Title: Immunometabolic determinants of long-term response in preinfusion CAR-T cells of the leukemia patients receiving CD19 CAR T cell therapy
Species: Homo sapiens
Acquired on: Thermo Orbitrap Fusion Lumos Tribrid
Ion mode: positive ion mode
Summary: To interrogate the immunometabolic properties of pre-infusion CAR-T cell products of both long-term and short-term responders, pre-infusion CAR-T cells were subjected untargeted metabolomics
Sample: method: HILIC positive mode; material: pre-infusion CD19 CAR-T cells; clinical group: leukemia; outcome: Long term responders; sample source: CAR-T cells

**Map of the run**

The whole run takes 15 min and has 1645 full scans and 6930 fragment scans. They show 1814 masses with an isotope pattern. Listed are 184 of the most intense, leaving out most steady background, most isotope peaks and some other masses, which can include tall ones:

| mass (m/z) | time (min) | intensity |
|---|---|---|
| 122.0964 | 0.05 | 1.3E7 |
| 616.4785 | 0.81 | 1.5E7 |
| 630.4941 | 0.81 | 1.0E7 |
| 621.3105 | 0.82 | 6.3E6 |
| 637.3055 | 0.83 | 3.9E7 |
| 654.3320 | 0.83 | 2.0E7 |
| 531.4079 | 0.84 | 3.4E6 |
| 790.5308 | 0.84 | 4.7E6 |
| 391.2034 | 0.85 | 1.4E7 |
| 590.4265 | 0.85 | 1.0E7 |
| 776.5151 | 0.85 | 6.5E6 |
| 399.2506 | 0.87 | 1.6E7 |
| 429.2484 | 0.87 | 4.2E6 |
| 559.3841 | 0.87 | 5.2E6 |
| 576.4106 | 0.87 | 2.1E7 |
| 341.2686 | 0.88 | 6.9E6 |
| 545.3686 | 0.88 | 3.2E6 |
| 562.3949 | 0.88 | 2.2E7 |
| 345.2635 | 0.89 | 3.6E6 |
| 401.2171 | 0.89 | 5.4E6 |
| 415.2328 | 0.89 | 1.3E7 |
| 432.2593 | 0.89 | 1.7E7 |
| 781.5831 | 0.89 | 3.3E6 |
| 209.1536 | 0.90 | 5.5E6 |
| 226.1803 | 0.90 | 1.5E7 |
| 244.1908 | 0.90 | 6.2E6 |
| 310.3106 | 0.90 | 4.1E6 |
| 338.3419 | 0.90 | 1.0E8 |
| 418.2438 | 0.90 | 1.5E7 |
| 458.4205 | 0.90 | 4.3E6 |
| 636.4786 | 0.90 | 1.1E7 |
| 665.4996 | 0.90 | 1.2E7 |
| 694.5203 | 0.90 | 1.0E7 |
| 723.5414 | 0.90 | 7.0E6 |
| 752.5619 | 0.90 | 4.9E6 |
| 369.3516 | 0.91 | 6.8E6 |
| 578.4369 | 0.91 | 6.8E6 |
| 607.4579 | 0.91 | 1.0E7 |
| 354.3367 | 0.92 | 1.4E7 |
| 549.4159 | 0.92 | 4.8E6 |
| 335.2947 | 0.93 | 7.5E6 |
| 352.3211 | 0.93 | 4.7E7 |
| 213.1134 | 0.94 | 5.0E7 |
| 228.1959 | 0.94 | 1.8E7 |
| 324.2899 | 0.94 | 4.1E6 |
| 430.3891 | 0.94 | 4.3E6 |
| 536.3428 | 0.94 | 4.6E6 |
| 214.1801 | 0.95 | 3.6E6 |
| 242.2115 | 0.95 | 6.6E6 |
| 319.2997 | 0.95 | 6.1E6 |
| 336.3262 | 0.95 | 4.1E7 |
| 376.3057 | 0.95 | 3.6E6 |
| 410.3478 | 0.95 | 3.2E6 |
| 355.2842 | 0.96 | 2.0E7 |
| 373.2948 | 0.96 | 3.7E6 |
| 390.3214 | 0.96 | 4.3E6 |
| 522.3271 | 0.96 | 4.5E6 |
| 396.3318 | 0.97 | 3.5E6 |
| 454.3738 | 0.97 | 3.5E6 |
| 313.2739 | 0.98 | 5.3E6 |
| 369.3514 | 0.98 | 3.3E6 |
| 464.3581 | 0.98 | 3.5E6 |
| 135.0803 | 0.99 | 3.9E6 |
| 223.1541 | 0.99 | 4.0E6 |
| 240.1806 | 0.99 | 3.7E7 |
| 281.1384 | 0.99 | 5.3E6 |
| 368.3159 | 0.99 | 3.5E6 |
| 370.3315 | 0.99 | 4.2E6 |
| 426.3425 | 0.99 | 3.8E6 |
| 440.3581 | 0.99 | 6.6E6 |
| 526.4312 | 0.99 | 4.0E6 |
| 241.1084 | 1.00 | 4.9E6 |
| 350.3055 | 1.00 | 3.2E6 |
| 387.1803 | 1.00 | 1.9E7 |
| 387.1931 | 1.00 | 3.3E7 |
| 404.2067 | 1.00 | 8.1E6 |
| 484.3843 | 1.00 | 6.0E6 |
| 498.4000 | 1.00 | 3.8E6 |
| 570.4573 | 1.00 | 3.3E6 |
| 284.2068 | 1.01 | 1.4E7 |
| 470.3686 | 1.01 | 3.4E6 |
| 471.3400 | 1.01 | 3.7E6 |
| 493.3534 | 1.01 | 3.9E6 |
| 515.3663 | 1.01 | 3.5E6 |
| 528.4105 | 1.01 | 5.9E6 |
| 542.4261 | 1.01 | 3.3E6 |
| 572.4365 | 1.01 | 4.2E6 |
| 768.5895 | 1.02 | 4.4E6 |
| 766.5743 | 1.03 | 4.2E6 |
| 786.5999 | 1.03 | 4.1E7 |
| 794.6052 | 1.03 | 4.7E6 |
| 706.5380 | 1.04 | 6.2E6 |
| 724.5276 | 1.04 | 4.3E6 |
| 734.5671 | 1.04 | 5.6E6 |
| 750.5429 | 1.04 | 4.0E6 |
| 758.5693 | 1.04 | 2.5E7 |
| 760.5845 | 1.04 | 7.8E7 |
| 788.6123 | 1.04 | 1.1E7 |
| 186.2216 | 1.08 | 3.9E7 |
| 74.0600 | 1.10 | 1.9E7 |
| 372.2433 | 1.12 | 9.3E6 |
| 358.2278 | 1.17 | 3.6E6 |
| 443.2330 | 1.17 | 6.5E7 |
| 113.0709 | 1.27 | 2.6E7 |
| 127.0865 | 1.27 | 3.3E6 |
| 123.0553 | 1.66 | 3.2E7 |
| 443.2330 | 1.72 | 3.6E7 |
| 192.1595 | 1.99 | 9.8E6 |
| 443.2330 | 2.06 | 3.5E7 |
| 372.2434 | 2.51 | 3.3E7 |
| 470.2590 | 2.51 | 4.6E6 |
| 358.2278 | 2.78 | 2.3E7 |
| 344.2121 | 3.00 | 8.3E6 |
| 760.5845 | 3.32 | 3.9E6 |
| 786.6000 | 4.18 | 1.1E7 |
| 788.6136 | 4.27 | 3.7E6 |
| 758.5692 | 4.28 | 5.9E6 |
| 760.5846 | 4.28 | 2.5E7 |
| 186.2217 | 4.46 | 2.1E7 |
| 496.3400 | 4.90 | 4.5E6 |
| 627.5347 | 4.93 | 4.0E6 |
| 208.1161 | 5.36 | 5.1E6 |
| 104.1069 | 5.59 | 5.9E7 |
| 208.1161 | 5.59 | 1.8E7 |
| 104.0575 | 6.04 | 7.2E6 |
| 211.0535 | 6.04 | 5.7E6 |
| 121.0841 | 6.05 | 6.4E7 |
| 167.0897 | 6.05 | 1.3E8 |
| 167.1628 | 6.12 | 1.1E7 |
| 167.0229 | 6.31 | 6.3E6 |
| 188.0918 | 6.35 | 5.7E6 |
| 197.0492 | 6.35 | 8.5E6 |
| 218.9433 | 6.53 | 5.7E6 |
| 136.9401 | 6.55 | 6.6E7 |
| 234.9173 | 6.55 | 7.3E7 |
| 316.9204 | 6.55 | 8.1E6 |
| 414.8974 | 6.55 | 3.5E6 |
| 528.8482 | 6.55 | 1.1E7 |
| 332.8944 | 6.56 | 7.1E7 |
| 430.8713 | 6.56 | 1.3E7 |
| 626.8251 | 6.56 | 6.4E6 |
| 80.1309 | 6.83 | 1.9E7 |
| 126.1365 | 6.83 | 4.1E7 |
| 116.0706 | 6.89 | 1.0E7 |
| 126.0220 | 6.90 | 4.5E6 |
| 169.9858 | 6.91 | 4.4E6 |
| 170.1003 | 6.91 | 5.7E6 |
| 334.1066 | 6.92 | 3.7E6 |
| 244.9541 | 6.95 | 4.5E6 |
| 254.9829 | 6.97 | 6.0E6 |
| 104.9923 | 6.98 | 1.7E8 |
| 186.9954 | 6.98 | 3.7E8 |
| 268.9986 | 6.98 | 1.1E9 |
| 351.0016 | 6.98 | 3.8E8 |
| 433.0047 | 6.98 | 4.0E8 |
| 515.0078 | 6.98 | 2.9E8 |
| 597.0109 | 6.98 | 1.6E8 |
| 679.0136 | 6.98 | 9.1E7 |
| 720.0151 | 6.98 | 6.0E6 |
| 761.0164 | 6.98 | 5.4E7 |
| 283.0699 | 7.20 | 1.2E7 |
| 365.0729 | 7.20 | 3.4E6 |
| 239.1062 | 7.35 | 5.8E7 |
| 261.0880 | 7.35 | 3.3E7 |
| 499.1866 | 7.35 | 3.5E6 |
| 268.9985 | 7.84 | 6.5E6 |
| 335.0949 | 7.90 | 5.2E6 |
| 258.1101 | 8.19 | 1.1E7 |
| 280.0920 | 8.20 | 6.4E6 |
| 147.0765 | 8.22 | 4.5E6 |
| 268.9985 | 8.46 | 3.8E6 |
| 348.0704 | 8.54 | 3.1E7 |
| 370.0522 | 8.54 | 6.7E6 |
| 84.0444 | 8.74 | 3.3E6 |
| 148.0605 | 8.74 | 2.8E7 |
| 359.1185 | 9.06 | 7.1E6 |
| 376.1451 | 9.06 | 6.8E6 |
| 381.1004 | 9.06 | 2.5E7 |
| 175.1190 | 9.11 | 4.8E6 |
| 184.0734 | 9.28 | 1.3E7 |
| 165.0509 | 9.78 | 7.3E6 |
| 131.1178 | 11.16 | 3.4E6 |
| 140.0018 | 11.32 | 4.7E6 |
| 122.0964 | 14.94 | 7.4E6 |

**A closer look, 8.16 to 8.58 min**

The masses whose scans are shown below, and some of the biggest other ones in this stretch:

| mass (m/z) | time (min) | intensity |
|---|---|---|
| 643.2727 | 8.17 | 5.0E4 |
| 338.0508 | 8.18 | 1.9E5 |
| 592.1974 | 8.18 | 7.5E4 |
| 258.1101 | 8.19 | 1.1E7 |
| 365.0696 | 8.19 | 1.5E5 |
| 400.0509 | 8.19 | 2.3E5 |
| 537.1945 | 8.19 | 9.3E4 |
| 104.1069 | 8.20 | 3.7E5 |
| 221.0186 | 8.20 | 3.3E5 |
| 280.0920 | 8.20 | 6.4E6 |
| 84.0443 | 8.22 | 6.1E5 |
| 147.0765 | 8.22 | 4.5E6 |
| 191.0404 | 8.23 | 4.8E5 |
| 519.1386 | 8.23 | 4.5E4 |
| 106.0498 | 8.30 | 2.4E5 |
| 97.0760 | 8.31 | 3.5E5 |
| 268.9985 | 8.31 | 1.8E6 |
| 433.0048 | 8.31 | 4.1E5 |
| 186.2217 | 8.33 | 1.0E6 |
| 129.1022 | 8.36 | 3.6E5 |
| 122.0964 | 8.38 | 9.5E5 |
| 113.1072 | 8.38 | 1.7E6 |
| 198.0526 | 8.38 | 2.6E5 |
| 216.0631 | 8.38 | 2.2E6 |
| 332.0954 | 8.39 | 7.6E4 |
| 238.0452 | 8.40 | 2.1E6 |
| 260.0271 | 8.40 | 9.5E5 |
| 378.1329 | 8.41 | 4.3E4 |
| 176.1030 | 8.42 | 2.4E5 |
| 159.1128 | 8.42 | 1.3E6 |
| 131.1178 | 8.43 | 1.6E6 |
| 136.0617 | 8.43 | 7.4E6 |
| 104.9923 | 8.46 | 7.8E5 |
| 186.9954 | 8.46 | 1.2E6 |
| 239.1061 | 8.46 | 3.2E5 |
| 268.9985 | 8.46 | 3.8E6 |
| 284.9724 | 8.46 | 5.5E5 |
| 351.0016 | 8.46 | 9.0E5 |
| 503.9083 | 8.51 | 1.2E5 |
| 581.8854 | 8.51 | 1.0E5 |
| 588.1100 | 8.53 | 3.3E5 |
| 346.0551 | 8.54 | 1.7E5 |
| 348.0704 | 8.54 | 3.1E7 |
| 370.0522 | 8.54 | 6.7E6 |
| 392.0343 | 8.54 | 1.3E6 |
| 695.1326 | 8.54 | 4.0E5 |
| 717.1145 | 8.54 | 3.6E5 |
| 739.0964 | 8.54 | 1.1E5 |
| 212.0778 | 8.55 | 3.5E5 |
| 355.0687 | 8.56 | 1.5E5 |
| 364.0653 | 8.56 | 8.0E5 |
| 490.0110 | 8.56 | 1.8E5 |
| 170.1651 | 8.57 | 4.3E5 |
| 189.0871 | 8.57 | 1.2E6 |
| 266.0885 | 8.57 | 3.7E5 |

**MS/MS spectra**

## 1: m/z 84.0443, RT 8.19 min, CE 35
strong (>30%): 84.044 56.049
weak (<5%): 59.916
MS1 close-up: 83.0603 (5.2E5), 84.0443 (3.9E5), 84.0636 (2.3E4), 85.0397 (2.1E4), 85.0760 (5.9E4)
C4H6NO+; most likely C4H5NO as [M+H]+. No structure assigned. A better scan would help confirm this.
Peak formulas, by exact mass: 56.049 = C3H6N+ loss of CO; 84.044 = C4H6NO+ (precursor)

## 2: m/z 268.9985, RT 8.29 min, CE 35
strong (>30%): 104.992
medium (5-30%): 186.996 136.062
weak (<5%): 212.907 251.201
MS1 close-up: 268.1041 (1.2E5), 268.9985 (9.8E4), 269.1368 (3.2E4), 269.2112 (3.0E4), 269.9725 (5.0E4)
Probably not a sample metabolite as such: salt cluster ion, C6H9O6Na4+. The spectrum may be mixed.

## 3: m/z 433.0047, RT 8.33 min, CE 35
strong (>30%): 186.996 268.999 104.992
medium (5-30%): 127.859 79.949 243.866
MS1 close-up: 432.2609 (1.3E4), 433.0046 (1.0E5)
Probably not a sample metabolite as such: salt cluster ion, C10H15O10Na6+.

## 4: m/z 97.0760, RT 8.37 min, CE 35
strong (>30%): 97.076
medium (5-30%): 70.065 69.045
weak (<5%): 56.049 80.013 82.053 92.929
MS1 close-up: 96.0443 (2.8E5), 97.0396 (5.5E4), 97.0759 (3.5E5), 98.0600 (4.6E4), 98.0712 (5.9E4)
Ion formula C5H9N2+; adduct and structure open.
Peak formulas, by exact mass: 56.049 = C3H6N+ loss of C2H3N; 69.045 = C3H5N2+ loss of C2H4; 70.065 = C4H8N+ loss of HCN; 97.076 = C5H9N2+ (precursor)

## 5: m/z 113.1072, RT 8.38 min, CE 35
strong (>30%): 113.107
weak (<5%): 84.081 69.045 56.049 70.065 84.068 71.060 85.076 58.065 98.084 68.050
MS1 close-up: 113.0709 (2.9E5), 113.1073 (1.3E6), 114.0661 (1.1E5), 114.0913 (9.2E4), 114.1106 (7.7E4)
Tentative: 1,4-Diazabicyclo[2.2.2]octane (C6H12N2, [M+H]+), C1CN2CCN1CC2, or a close isomer.
Peak formulas, by exact mass: 56.049 = C3H6N+ loss of C3H7N; 58.065 = C3H8N+ loss of C3H5N; 70.065 = C4H8N+ loss of C2H5N; 84.081 = C5H10N+ loss of CH3N; 113.107 = C6H13N2+ (precursor)

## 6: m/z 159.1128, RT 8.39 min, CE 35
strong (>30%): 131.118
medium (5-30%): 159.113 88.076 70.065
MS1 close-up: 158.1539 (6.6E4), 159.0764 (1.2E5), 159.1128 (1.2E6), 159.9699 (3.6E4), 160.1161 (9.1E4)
Ion formula C7H15N2O2+; adduct and structure open.
Peak formulas, by exact mass: 70.065 = C4H8N+ loss of C3H7NO2; 88.076 = C4H10NO+ loss of C3H5NO; 131.118 = C6H15N2O+ loss of CO; 159.113 = C7H15N2O2+ (precursor)

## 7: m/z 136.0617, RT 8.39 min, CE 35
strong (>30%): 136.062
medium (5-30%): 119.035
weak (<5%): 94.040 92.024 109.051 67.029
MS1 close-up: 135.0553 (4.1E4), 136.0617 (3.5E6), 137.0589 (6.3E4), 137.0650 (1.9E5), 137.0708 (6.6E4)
Putatively Adenine (C5H5N5, [M+H]+): Nc1ncnc2[nH]cnc12.
Peak formulas, by exact mass: 67.029 = C3H3N2+ loss of C2H3N3; 92.024 = C4H2N3+ loss of CH4N2; 94.040 = C4H4N3+ loss of CH2N2; 109.051 = C4H5N4+ loss of HCN; 119.035 = C5H3N4+ loss of NH3; 136.062 = C5H6N5+ (precursor)

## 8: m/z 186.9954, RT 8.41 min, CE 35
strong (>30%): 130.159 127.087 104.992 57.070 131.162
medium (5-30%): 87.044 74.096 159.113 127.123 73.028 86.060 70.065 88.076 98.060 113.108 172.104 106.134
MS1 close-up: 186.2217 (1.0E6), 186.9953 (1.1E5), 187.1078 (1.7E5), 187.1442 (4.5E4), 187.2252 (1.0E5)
No confident match or formula. The spectrum may be mixed.

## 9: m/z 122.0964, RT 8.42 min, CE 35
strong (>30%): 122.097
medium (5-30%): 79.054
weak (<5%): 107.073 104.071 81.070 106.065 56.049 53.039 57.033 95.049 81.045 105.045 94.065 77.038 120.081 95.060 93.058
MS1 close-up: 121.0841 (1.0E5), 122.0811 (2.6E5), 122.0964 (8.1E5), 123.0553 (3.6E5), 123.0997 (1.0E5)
Ion formula C8H12N+; adduct and structure open.
Peak formulas, by exact mass: 53.039 = C4H5+ loss of C4H7N; 56.049 = C3H6N+ loss of C5H6; 77.038 = C6H5+ loss of C2H7N; 79.054 = C6H7+ loss of C2H5N; 81.070 = C6H9+ loss of C2H3N; 94.065 = C6H8N+ loss of C2H4; 106.065 = C7H8N+ loss of CH4; 107.073 = C7H9N+•; 122.097 = C8H12N+ (precursor)

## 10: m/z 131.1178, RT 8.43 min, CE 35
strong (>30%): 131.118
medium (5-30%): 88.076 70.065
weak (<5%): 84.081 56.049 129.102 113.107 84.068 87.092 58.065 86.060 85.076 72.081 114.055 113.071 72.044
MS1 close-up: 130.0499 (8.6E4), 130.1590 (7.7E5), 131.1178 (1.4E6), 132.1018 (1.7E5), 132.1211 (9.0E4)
C6H14N2O, [M+H]+: 1-Piperazineethanol or an isomer (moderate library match). OCCN1CCNCC1.
Peak formulas, by exact mass: 56.049 = C3H6N+ loss of C3H9NO; 58.065 = C3H8N+ loss of C3H7NO; 70.065 = C4H8N+ loss of C2H7NO; 84.081 = C5H10N+ loss of CH5NO; 88.076 = C4H10NO+ loss of C2H5N; 113.107 = C6H13N2+ loss of H2O; 131.118 = C6H15N2O+ (precursor)

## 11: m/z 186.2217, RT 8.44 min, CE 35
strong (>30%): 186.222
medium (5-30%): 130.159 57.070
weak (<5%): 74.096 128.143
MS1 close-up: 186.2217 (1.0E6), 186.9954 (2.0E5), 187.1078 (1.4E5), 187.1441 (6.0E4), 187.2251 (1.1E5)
Ion formula C12H28N+; adduct and structure open. Likely class: Organonitrogen compounds.
Peak formulas, by exact mass: 57.070 = C4H9+; 74.096 = C4H12N+; 128.143 = C8H18N+ loss of C4H10; 130.159 = C8H20N+ loss of C4H8; 186.222 = C12H28N+ (precursor)

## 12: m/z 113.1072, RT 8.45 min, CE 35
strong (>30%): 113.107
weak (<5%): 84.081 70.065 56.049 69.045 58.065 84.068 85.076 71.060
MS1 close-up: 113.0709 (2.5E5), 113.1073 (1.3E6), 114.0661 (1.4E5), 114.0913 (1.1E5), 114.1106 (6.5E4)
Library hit: 1,4-Diazabicyclo[2.2.2]octane; C6H12N2; [M+H]+; C1CN2CCN1CC2.
Peak formulas, by exact mass: 56.049 = C3H6N+ loss of C3H7N; 58.065 = C3H8N+ loss of C3H5N; 70.065 = C4H8N+ loss of C2H5N; 84.081 = C5H10N+ loss of CH3N; 113.107 = C6H13N2+ (precursor)

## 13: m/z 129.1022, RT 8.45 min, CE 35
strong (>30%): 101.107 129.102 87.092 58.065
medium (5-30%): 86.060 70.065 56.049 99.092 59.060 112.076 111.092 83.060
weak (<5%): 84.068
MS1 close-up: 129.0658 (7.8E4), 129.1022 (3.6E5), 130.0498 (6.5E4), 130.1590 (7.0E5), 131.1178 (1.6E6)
C6H13N2O+; most likely C6H12N2O as [M+H]+. No structure assigned.
Ranked candidates for C6H12N2O [M+H]+: 4-methylpiperazine-1-carbaldehyde, CN1CCN(C=O)CC1 (0.35); 1-Acetylpiperazine, CC(=O)N1CCNCC1 (0.04); not listed (0.61)
Peak formulas, by exact mass: 56.049 = C3H6N+ loss of C3H7NO; 58.065 = C3H8N+ loss of C3H5NO; 59.060 = C2H7N2+ loss of C4H6O; 70.065 = C4H8N+ loss of C2H5NO; 83.060 = C4H7N2+ loss of C2H6O; 86.060 = C4H8NO+ loss of C2H5N; 87.092 = C4H11N2+ loss of C2H2O; 99.092 = C5H11N2+ loss of CH2O; 101.107 = C5H13N2+ loss of CO; 111.092 = C6H11N2+ loss of H2O; 112.076 = C6H10NO+ loss of NH3; 129.102 = C6H13N2O+ (precursor)

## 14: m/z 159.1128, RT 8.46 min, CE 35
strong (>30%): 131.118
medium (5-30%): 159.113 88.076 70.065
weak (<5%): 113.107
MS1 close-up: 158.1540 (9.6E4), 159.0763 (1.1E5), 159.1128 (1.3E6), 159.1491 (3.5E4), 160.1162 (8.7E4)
Ion formula C7H15N2O2+; adduct and structure open.
Peak formulas, by exact mass: 70.065 = C4H8N+ loss of C3H7NO2; 88.076 = C4H10NO+ loss of C3H5NO; 113.107 = C6H13N2+ loss of CH2O2; 131.118 = C6H15N2O+ loss of CO; 159.113 = C7H15N2O2+ (precursor)

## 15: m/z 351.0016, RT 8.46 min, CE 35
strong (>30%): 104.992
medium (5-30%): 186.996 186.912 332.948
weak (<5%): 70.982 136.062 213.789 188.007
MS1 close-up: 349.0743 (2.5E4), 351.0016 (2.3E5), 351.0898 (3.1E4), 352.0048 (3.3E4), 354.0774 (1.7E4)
Probably not a sample metabolite as such: salt cluster ion, C8H12O8Na5+.

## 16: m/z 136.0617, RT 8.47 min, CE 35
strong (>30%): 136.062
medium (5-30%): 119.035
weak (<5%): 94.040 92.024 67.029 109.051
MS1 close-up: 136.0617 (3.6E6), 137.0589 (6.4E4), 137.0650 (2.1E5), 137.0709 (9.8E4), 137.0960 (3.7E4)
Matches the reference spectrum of Adenine. Formula C5H5N5, ion [M+H]+, structure Nc1ncnc2[nH]cnc12.
Peak formulas, by exact mass: 67.029 = C3H3N2+ loss of C2H3N3; 92.024 = C4H2N3+ loss of CH4N2; 94.040 = C4H4N3+ loss of CH2N2; 109.051 = C4H5N4+ loss of HCN; 119.035 = C5H3N4+ loss of NH3; 136.062 = C5H6N5+ (precursor)

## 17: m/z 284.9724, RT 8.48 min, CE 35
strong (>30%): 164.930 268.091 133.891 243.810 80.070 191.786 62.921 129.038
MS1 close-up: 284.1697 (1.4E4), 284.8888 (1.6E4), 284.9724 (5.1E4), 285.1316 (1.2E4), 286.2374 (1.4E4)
Likely inorganic or metal-containing ion.

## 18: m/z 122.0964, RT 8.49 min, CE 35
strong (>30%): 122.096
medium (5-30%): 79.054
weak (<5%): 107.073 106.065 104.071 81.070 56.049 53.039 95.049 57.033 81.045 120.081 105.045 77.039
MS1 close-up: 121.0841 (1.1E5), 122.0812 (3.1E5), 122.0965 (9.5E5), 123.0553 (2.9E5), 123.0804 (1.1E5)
Ion formula C8H12N+; adduct and structure open. Likely class: Pyridines and derivatives.
Peak formulas, by exact mass: 53.039 = C4H5+ loss of C4H7N; 56.049 = C3H6N+ loss of C5H6; 77.039 = C6H5+ loss of C2H7N; 79.054 = C6H7+ loss of C2H5N; 81.070 = C6H9+ loss of C2H3N; 106.065 = C7H8N+ loss of CH4; 107.073 = C7H9N+•; 122.096 = C8H12N+ (precursor)

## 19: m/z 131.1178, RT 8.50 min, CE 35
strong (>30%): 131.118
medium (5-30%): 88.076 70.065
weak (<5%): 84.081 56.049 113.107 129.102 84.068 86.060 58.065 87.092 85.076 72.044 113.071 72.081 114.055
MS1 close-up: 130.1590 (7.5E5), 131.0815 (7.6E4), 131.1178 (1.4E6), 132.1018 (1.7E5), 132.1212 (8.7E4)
[M+H]+ of C6H14N2O. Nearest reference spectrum 1-Piperazineethanol, OCCN1CCNCC1; the fit is partial, so an isomer is as likely.
Peak formulas, by exact mass: 56.049 = C3H6N+ loss of C3H9NO; 58.065 = C3H8N+ loss of C3H7NO; 70.065 = C4H8N+ loss of C2H7NO; 84.081 = C5H10N+ loss of CH5NO; 88.076 = C4H10NO+ loss of C2H5N; 113.107 = C6H13N2+ loss of H2O; 131.118 = C6H15N2O+ (precursor)

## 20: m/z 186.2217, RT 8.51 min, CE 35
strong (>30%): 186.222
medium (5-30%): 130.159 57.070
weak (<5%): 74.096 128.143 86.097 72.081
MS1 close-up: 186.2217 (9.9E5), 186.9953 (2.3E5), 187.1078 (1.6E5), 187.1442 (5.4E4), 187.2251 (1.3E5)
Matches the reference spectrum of Tributylamine. Formula C12H27N, ion [M+H]+, structure CCCCN(CCCC)CCCC. Regioisomers cannot be ruled out by MS2.
Peak formulas, by exact mass: 57.070 = C4H9+ (*CCCC); 72.081 = C4H10N+; 74.096 = C4H12N+; 86.097 = C5H12N+; 128.143 = C8H18N+ (*N(CCCC)CCCC); 130.159 = C8H20N+ (*N(CCCC)CCCC); 186.222 = C12H28N+ (precursor)

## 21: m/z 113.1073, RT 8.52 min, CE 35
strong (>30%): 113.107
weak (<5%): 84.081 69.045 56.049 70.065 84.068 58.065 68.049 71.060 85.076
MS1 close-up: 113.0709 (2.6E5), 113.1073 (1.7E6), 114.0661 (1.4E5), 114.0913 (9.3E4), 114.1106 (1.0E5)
C6H12N2, [M+H]+: 1,4-Diazabicyclo[2.2.2]octane or an isomer (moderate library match). C1CN2CCN1CC2.
Peak formulas, by exact mass: 56.049 = C3H6N+ loss of C3H7N; 58.065 = C3H8N+ loss of C3H5N; 70.065 = C4H8N+ loss of C2H5N; 84.081 = C5H10N+ loss of CH3N; 113.107 = C6H13N2+ (precursor)

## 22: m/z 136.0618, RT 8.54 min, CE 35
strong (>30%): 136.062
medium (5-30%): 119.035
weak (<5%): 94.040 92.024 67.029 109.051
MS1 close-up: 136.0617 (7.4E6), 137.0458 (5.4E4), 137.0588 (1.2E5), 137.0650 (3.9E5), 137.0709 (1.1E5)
Adenine, C5H5N5, [M+H]+, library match (level 2). SMILES Nc1ncnc2[nH]cnc12 No standard was run, so an isomer is possible.
Peak formulas, by exact mass: 67.029 = C3H3N2+ loss of C2H3N3; 92.024 = C4H2N3+ loss of CH4N2; 94.040 = C4H4N3+ loss of CH2N2; 109.051 = C4H5N4+ loss of HCN; 119.035 = C5H3N4+ loss of NH3; 136.062 = C5H6N5+ (precursor)

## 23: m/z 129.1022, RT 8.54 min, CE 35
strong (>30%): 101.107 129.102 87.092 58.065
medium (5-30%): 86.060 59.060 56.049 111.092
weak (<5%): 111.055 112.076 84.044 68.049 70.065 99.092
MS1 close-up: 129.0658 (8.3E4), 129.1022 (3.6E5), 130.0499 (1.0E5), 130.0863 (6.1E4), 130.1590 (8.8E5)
C6H13N2O+; most likely C6H12N2O as [M+H]+. No structure assigned.
Ranked candidates for C6H12N2O [M+H]+: 4-methylpiperazine-1-carbaldehyde, CN1CCN(C=O)CC1 (0.35); 1-Acetylpiperazine, CC(=O)N1CCNCC1 (0.04); not listed (0.61)
Peak formulas, by exact mass: 56.049 = C3H6N+ loss of C3H7NO; 58.065 = C3H8N+ loss of C3H5NO; 59.060 = C2H7N2+ loss of C4H6O; 68.049 = C4H6N+ loss of C2H7NO; 70.065 = C4H8N+ loss of C2H5NO; 84.044 = C4H6NO+ loss of C2H7N; 86.060 = C4H8NO+ loss of C2H5N; 87.092 = C4H11N2+ loss of C2H2O; 99.092 = C5H11N2+ loss of CH2O; 101.107 = C5H13N2+ loss of CO; 111.092 = C6H11N2+ loss of H2O; 112.076 = C6H10NO+ loss of NH3; 129.102 = C6H13N2O+ (precursor)

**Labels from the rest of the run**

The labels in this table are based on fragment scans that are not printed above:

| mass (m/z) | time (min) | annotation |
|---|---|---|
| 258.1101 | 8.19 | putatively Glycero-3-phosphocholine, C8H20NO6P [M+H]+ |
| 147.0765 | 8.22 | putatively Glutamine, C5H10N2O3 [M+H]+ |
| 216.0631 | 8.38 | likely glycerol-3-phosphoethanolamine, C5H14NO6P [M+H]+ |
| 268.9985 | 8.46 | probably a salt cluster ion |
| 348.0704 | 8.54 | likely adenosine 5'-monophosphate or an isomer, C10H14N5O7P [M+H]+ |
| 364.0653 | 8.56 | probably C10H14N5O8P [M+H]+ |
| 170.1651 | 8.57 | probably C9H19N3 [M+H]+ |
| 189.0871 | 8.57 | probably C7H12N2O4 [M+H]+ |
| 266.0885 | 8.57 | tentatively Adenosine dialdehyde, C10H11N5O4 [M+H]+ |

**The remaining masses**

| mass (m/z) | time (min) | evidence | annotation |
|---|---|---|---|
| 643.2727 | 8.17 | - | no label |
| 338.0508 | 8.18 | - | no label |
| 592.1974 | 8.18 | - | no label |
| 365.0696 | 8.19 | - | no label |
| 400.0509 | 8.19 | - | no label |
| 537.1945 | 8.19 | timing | probably [2M+Na]+ of the molecule that gives 258.1101 (putatively Glycero-3-phosphocholine) |
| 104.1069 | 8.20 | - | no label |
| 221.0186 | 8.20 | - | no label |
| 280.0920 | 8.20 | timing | probably [M+Na]+ of the molecule that gives 258.1101 (putatively Glycero-3-phosphocholine) |
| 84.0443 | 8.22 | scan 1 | probably C4H5NO [M+H]+ |
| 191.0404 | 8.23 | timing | probably [M+2Na-H]+ of the molecule that gives 147.0765 (putatively Glutamine) |
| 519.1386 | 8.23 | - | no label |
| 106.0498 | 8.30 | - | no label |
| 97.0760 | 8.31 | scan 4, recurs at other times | C5H9N2+ (perhaps background, or a peak's tail) |
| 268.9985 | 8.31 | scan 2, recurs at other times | probably a salt cluster ion (perhaps background, or a peak's tail) |
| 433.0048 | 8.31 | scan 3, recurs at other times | probably a salt cluster ion (perhaps background, or a peak's tail) |
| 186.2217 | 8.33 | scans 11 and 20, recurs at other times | putatively Tributylamine, C12H27N [M+H]+, usually a lab contaminant (perhaps background, or a peak's tail) |
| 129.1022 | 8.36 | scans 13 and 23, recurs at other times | probably C6H12N2O [M+H]+ (perhaps background, or a peak's tail) |
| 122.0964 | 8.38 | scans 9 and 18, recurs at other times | C8H12N+ (perhaps background, or a peak's tail) |
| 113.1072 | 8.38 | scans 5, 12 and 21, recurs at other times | putatively 1,4-Diazabicyclo[2.2.2]octane, C6H12N2 [M+H]+, usually a lab contaminant (perhaps background, or a peak's tail) |
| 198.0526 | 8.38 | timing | probably [M+H-H2O]+ of the molecule that gives 216.0631 (likely glycerol-3-phosphoethanolamine) |
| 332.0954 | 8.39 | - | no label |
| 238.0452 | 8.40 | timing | probably [M+Na]+ of the molecule that gives 216.0631 (likely glycerol-3-phosphoethanolamine) |
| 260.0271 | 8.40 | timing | probably [M+2Na-H]+ of the molecule that gives 216.0631 (likely glycerol-3-phosphoethanolamine) |
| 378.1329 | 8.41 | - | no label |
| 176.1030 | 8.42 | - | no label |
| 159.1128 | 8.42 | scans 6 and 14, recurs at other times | C7H15N2O2+ (perhaps background, or a peak's tail) |
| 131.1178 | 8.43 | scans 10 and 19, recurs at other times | tentatively 1-Piperazineethanol or an isomer, C6H14N2O [M+H]+, usually a lab contaminant (perhaps background, or a peak's tail) |
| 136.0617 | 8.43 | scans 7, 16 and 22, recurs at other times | putatively Adenine, C5H5N5 [M+H]+ (perhaps background, or a peak's tail) |
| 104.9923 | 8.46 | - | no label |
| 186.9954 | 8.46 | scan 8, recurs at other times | no label (perhaps background, or a peak's tail) |
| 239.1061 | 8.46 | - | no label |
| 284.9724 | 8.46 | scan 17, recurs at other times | probably an inorganic or metal-containing ion (perhaps background, or a peak's tail) |
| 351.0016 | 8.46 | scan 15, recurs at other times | probably a salt cluster ion (perhaps background, or a peak's tail) |
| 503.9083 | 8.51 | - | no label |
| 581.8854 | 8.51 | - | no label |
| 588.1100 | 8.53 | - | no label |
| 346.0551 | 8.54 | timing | probably [M+H-H2O]+ of the molecule that gives 364.0653 (C10H14N5O8P) |
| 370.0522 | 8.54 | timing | probably [M+Na]+ of the molecule that gives 348.0704 (likely adenosine 5'-monophosphate or an isomer) |
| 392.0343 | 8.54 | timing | probably [M+2Na-H]+ of the molecule that gives 348.0704 (likely adenosine 5'-monophosphate or an isomer) |
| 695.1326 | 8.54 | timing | probably [2M+H]+ of the molecule that gives 348.0704 (likely adenosine 5'-monophosphate or an isomer) |
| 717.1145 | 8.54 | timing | probably [2M+Na]+ of the molecule that gives 348.0704 (likely adenosine 5'-monophosphate or an isomer) |
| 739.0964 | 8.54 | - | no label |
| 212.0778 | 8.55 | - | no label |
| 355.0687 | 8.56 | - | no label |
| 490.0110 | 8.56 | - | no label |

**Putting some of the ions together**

- At 8.19 min, 3 masses probably come from one molecule, putatively Glycero-3-phosphocholine (C8H20NO6P): 258.1101 [M+H]+, 280.0920 [M+Na]+ and 537.1945 [2M+Na]+.
- At 8.22 min, 2 masses probably come from one molecule, putatively Glutamine (C5H10N2O3): 147.0765 [M+H]+ and 191.0404 [M+2Na-H]+.
- At 8.38 min, 4 masses probably come from one molecule, likely glycerol-3-phosphoethanolamine (C5H14NO6P): 216.0631 [M+H]+, 238.0452 [M+Na]+, 198.0526 [M+H-H2O]+ and 260.0271 [M+2Na-H]+.
- At 8.54 min, 5 masses probably come from one molecule, likely adenosine 5'-monophosphate or an isomer (C10H14N5O7P): 348.0704 [M+H]+, 370.0522 [M+Na]+, 392.0343 [M+2Na-H]+, 695.1326 [2M+H]+ and 717.1145 [2M+Na]+.
- At 8.56 min, 2 masses probably come from one molecule, C10H14N5O8P: 364.0653 [M+H]+ and 346.0551 [M+H-H2O]+.